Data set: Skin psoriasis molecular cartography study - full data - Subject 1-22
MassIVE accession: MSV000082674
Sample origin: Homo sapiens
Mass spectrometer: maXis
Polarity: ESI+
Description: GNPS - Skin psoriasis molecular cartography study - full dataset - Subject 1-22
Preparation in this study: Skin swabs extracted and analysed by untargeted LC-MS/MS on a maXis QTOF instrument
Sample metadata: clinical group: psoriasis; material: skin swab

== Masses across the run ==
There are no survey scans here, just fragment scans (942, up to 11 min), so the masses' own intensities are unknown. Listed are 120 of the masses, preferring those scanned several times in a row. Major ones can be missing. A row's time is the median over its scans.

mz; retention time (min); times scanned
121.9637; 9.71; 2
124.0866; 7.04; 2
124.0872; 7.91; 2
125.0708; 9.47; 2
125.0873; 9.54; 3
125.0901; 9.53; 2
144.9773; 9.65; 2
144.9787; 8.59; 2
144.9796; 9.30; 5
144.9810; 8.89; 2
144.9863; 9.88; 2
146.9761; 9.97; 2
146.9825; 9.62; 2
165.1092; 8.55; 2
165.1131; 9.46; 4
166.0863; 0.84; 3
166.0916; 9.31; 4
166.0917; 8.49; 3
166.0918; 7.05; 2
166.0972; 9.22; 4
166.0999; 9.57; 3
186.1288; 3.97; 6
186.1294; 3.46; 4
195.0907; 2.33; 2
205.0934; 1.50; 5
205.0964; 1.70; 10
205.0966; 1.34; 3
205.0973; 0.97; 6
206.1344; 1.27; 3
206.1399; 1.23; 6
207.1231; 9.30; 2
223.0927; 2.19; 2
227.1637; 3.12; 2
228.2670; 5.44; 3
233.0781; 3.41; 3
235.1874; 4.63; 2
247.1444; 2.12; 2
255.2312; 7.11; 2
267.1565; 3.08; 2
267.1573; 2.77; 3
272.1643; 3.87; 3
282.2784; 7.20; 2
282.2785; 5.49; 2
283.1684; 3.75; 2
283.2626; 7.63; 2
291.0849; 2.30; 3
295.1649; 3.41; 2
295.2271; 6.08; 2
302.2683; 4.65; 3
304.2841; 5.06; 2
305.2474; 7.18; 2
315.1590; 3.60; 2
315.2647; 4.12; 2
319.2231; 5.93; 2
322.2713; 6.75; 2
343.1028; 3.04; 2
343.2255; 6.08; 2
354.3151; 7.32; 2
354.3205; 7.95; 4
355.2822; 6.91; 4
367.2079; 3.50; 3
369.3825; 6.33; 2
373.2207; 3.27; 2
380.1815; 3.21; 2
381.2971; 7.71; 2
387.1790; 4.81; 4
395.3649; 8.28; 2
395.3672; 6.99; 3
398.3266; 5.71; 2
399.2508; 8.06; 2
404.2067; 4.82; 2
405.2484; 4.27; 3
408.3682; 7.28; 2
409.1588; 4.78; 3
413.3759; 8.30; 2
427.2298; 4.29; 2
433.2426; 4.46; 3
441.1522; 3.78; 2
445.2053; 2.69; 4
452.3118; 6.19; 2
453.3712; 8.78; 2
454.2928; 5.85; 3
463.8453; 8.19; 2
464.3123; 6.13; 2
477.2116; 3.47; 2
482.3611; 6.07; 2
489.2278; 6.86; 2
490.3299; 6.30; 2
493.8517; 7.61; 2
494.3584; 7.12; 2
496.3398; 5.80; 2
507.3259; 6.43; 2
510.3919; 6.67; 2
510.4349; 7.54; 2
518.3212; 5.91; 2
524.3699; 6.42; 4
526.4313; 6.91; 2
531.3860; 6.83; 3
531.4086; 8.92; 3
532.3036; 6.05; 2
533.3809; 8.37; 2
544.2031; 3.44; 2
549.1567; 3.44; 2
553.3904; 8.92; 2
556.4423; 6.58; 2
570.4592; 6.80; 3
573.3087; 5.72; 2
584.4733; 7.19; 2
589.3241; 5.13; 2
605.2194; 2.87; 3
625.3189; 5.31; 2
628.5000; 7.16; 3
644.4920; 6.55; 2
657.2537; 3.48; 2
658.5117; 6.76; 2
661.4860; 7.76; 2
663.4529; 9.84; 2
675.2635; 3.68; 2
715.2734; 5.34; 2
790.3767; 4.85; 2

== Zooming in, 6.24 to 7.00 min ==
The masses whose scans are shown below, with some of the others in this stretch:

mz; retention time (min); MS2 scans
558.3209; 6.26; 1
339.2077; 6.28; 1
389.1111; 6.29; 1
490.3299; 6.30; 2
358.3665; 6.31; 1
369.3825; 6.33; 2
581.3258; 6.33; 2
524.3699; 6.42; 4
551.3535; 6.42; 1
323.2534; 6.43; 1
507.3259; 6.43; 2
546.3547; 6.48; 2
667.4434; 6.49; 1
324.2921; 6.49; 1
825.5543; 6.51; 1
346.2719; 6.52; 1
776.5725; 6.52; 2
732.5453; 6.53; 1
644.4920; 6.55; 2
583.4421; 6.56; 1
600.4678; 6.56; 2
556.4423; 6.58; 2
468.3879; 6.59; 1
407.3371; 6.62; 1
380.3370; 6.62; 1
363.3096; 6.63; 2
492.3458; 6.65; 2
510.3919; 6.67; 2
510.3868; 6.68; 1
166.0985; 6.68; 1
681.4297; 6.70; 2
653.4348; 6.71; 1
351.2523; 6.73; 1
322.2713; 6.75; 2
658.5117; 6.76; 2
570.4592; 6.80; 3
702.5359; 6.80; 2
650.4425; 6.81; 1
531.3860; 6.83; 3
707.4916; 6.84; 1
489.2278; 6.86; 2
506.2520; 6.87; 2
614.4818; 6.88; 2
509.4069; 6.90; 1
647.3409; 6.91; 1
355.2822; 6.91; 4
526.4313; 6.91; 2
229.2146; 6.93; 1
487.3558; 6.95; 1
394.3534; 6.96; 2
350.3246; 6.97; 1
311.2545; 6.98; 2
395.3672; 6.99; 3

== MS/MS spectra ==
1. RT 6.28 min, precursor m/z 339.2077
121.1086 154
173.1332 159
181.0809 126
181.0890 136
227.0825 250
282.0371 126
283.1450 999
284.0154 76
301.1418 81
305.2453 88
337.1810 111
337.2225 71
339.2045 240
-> Best ion formula, uncertain: C21H27N2O2+. Confidence 0.73.
Assigned peaks:
m/z 339.2045 C21H27N2O2+ (precursor)
m/z 283.1450 C17H19N2O2+
m/z 227.0825 C13H11N2O2+
m/z 181.0890 C13H11N+•
m/z 173.1332 C13H17+

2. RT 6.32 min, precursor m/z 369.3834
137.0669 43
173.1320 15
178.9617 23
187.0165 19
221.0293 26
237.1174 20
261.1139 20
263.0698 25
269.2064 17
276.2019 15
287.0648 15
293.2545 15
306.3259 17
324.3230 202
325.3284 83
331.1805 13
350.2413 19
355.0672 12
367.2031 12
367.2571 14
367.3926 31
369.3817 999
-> Ion C23H49N2O+, likely [M+H]+ of C23H48N2O; structure open.

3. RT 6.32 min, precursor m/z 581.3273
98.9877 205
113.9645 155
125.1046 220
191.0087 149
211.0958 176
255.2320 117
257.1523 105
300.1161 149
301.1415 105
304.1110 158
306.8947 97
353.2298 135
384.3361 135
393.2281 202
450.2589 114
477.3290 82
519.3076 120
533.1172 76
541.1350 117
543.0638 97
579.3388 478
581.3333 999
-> Best ion formula, uncertain: C29H50NaO10+. Another ion of the same compound would help confirm this.

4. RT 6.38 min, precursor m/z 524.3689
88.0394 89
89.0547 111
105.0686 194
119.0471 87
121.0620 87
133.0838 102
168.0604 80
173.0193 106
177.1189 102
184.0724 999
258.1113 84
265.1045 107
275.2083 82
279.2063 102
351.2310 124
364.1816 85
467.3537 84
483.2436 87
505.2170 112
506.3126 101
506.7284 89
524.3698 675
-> Best ion formula, uncertain: C26H55NO7P+. Confidence 0.87. Likely class: Glycerophospholipids.
Assigned peaks:
m/z 524.3698 C26H55NO7P+ (precursor)
m/z 351.2310 C17H36O5P+
m/z 279.2063 C14H32O3P+
m/z 184.0724 C5H15NO4P+
m/z 105.0686 C8H9+
m/z 88.0394 C3H6NO2+

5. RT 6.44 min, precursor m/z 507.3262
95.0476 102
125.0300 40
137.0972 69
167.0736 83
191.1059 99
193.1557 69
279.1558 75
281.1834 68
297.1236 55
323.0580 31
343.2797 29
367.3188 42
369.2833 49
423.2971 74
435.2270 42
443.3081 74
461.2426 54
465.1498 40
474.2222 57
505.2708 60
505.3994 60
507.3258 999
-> Best ion formula, uncertain: C27H48NaO7+. Another ion of the same compound would help confirm this.

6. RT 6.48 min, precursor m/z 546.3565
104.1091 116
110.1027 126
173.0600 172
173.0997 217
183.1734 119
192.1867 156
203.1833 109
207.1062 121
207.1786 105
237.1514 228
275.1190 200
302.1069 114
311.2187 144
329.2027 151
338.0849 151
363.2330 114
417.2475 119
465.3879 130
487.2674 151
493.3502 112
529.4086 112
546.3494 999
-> Best ion formula, uncertain: C26H54NNaO7P+. This scan alone may not settle the call.

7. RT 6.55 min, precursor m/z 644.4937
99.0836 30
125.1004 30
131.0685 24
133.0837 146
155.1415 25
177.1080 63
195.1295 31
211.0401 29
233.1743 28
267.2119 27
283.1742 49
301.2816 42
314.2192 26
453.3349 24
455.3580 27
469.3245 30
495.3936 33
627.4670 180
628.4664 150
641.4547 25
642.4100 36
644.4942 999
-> Composition C32H70NO11+; not identified further. This scan alone may not settle the call.

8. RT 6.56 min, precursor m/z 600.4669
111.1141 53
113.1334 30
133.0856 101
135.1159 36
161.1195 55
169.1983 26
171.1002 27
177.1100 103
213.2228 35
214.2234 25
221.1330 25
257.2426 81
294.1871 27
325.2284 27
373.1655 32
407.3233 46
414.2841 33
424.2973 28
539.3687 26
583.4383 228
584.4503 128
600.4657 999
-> Composition C30H66NO10+; not identified further.

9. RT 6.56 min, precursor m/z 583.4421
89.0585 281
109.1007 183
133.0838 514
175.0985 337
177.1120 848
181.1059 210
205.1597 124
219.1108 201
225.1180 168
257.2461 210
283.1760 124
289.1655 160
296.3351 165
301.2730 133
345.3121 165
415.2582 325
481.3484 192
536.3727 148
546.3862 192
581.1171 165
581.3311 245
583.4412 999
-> Tentatively Polidocanol, CCCCCCCCCCCCOCCOCCOCCOCCOCCOCCOCCOCCOCCO or a related isomer (C30H62O10, [M+H]+).

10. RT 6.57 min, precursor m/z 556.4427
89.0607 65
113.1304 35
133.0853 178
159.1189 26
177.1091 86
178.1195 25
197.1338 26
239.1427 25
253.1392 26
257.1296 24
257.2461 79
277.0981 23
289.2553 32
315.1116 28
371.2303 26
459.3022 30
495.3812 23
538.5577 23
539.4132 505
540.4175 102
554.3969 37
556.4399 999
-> Ion C28H62NO9+, likely [M+NH4]+ of C28H58O9; structure open. This scan alone may not settle the call. Confidence 0.88.
Chance of each structure for C28H58O9 [M+NH4]+:
Octaethylene glycol monododecyl ether, CCCCCCCCCCCCOCCOCCOCCOCCOCCOCCOCCOCCO (0.38)
other (0.62)
Assigned peaks:
m/z 556.4399 C28H62NO9+ (precursor)
m/z 539.4132 C28H59O9+
m/z 257.2461 C16H33O2+
m/z 239.1427 C17H19O+
m/z 197.1338 C15H17+
m/z 133.0853 C6H13O3+
m/z 89.0607 C4H9O2+

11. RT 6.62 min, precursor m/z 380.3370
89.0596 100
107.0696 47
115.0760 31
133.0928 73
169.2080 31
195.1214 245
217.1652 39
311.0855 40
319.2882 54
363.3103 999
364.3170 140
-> Likely 3,6,9,12-Tetraoxatetracosan-1-ol, CCCCCCCCCCCCOCCOCCOCCOCCO or a close isomer (C20H42O5, [M+NH4]+). Confidence 0.81.
Assigned peaks:
m/z 363.3103 C20H43O5+
m/z 195.1214 C8H19O5+
m/z 107.0696 C4H11O3+

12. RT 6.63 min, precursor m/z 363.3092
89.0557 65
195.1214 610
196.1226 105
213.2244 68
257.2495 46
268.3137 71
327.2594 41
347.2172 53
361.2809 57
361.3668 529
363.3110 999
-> Appears at about the same time as scan 11, and together they fit one molecule, C20H42O5, as [M+NH4]+ there and [M+H]+ here. Tentatively 3,6,9,12-Tetraoxatetracosan-1-ol, CCCCCCCCCCCCOCCOCCOCCOCCO or a related isomer (C20H42O5, [M+H]+).

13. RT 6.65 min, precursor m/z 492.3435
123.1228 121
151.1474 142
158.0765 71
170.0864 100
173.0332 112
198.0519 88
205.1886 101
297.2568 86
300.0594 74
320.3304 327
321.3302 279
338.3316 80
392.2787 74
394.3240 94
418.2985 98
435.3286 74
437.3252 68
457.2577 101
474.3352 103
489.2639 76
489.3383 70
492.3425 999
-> Composition C25H51NO6P+; not identified further. This scan alone may not settle the call.

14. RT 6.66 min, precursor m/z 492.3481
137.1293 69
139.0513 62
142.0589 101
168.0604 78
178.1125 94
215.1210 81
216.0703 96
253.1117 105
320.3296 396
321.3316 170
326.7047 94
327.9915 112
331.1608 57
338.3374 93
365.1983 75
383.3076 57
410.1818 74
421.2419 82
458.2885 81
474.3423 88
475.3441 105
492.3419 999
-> Best ion formula, uncertain: C25H51NO6P+. This scan alone may not settle the call.

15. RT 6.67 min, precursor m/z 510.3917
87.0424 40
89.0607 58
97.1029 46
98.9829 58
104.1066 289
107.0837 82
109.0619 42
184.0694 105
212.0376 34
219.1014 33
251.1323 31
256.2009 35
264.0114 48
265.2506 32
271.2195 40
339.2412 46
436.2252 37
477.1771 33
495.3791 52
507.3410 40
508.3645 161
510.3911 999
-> Ion C26H57NO6P+, likely [M+H]+ of C26H56NO6P; structure open.

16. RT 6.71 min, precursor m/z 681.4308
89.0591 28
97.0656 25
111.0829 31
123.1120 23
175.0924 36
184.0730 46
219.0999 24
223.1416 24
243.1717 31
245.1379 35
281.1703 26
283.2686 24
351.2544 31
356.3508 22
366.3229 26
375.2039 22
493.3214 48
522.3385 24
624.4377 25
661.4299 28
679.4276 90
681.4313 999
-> By mass alone: 97.0656 C6H9O+, 89.0591 C4H9O2+. No confident formula. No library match.

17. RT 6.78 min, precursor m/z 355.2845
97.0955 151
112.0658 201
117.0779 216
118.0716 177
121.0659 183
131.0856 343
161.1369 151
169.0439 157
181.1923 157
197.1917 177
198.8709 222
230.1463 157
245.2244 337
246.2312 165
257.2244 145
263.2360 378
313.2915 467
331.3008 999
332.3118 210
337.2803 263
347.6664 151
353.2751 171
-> Best ion formula, uncertain: C21H39O4+. Much of the strong signal is not assigned to this ion.

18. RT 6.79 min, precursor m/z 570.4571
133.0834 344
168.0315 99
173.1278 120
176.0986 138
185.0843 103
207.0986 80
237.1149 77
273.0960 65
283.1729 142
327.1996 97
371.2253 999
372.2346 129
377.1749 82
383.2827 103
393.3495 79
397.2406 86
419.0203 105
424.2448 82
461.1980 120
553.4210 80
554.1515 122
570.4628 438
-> Composition C29H64NO9+; not identified further. This scan alone may not settle the call.

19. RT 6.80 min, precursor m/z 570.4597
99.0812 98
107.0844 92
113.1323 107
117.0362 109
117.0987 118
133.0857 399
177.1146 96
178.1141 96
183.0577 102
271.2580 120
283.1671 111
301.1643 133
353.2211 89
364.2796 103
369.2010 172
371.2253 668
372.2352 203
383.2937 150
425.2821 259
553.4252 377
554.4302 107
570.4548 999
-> Composition C29H64NO9+; not identified further. This scan alone may not settle the call.

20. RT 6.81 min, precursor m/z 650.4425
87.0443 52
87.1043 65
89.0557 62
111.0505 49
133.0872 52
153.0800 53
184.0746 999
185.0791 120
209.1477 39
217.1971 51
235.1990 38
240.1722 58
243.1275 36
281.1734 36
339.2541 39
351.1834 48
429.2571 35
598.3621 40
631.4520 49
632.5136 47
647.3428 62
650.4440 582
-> Likely the lipid PC 25:1;O (C33H64NO9P, [M+H]+). This scan alone may not settle the call. Confidence 0.70.
Assigned peaks:
m/z 650.4440 C33H65NO9P+ (precursor)
m/z 240.1722 C10H27NO3P+
m/z 87.0443 C4H7O2+

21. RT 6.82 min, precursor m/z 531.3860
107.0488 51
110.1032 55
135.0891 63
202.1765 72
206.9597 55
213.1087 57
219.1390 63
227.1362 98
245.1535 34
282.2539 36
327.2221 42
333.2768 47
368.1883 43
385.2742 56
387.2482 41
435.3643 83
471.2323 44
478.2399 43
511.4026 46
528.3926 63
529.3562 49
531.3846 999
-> Composition C27H56NaO8+; not identified further. Another ion of the same compound would help confirm this.

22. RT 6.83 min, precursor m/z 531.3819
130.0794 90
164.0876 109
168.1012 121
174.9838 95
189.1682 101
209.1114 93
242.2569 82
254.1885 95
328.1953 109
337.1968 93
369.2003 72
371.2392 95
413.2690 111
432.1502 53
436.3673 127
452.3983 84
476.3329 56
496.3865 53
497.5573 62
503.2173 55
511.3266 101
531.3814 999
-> Best ion formula, uncertain: C34H52NaO3+. Another ion of the same compound would help confirm this.

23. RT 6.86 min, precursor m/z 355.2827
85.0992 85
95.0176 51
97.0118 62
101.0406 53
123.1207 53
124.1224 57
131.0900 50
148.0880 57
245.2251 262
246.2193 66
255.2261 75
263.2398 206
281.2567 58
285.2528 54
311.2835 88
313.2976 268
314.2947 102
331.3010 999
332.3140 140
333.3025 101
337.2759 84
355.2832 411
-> Composition C21H39O4+; not identified further. This scan alone may not settle the call. Much of the strong signal is not assigned to this ion.

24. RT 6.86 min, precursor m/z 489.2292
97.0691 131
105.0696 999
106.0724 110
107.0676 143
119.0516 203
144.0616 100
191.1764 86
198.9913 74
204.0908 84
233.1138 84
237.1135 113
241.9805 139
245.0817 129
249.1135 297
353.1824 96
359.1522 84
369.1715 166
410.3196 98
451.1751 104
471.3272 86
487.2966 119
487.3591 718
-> Best ion formula, uncertain: C30H33O6+. Another ion of the same compound would help confirm this. Confidence 0.77.
Assigned peaks:
m/z 369.1715 C22H25O5+
m/z 249.1135 C14H17O4+
m/z 245.0817 C14H13O4+
m/z 237.1135 C13H17O4+
m/z 105.0696 C8H9+

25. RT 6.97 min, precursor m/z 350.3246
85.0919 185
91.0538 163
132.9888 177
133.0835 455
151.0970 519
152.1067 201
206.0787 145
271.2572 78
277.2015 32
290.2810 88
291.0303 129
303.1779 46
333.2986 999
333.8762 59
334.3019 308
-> Tentatively 2-[2-(2-tridecoxyethoxy)ethoxy]ethanol, CCCCCCCCCCCCCOCCOCCOCCO or a related isomer (C19H40O4, [M+NH4]+). This scan alone may not settle the call. Confidence 0.53.
Assigned peaks:
m/z 333.2986 C19H41O4+
m/z 151.0970 C6H15O4+
m/z 91.0538 C7H7+

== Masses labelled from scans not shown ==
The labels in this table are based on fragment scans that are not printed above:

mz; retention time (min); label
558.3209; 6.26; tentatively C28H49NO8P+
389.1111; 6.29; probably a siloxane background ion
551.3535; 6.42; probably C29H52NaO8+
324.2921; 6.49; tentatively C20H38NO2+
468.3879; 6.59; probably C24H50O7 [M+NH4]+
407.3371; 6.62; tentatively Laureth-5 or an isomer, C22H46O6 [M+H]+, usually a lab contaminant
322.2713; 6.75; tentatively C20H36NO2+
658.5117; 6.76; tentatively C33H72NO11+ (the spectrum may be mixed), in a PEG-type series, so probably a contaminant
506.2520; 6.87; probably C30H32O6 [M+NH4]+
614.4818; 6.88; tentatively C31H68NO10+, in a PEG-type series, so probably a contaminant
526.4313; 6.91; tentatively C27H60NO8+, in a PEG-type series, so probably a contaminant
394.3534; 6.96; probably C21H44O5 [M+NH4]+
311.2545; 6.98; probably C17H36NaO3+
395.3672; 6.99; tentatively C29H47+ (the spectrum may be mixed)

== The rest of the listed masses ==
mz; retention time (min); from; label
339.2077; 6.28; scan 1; tentatively C21H27N2O2+
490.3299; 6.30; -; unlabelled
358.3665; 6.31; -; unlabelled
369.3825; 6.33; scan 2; probably C23H48N2O [M+H]+
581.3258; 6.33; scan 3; tentatively C29H50NaO10+
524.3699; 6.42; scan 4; tentatively C26H55NO7P+
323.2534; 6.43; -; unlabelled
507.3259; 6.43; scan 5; tentatively C27H48NaO7+
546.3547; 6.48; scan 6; tentatively C26H54NNaO7P+
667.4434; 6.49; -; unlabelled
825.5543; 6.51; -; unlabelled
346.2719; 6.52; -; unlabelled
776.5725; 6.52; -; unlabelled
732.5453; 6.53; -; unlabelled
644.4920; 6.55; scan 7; probably C32H70NO11+
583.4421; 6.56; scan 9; tentatively Polidocanol or an isomer, C30H62O10 [M+H]+, usually a lab contaminant
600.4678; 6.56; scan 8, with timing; probably [M+NH4]+ of the molecule that gives 583.4421 (tentatively Polidocanol or an isomer), usually a lab contaminant
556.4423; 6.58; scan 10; probably C28H58O9 [M+NH4]+
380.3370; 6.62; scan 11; likely 3,6,9,12-Tetraoxatetracosan-1-ol or an isomer, C20H42O5 [M+NH4]+, usually a lab contaminant
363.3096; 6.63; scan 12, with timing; probably [M+H]+ of the molecule that gives 380.3370 (likely 3,6,9,12-Tetraoxatetracosan-1-ol or an isomer), usually a lab contaminant
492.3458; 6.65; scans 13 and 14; probably C25H51NO6P+
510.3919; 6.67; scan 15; probably C26H56NO6P [M+H]+
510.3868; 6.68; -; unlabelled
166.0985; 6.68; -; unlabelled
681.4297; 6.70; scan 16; unlabelled
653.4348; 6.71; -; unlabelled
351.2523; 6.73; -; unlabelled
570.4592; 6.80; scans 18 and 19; probably C29H64NO9+, in a PEG-type series, so probably a contaminant
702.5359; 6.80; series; probably an ethoxylated polymer, one of a series with steps of C2H4O
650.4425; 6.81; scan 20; likely PC 25:1;O, C33H64NO9P [M+H]+
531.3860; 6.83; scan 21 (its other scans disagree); probably C27H56NaO8+
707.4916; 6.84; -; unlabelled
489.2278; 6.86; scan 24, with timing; probably [M+H]+ of the molecule that gives 506.2520 (C30H32O6)
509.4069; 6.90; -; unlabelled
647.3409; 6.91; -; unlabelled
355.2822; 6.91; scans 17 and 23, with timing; tentatively C21H39O4+ (the spectrum may be mixed), though it may just be [M+Na]+ of the molecule that gives 350.3246 (tentatively 2-[2-(2-tridecoxyethoxy)ethoxy]ethanol or an isomer), usually a lab contaminant
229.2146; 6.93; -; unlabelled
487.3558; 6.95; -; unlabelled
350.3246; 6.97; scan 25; tentatively 2-[2-(2-tridecoxyethoxy)ethoxy]ethanol or an isomer, C19H40O4 [M+NH4]+, usually a lab contaminant

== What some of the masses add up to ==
- At 6.56 min, 2 masses probably come from one molecule, tentatively Polidocanol or an isomer (C30H62O10), usually a lab contaminant: 583.4421 [M+H]+ and 600.4678 [M+NH4]+.
- At 6.62 min, 2 masses probably come from one molecule, likely 3,6,9,12-Tetraoxatetracosan-1-ol or an isomer (C20H42O5), usually a lab contaminant: 380.3370 [M+NH4]+ and 363.3096 [M+H]+.
- At 6.87 min, 2 masses probably come from one molecule, C30H32O6: 506.2520 [M+NH4]+ and 489.2278 [M+H]+.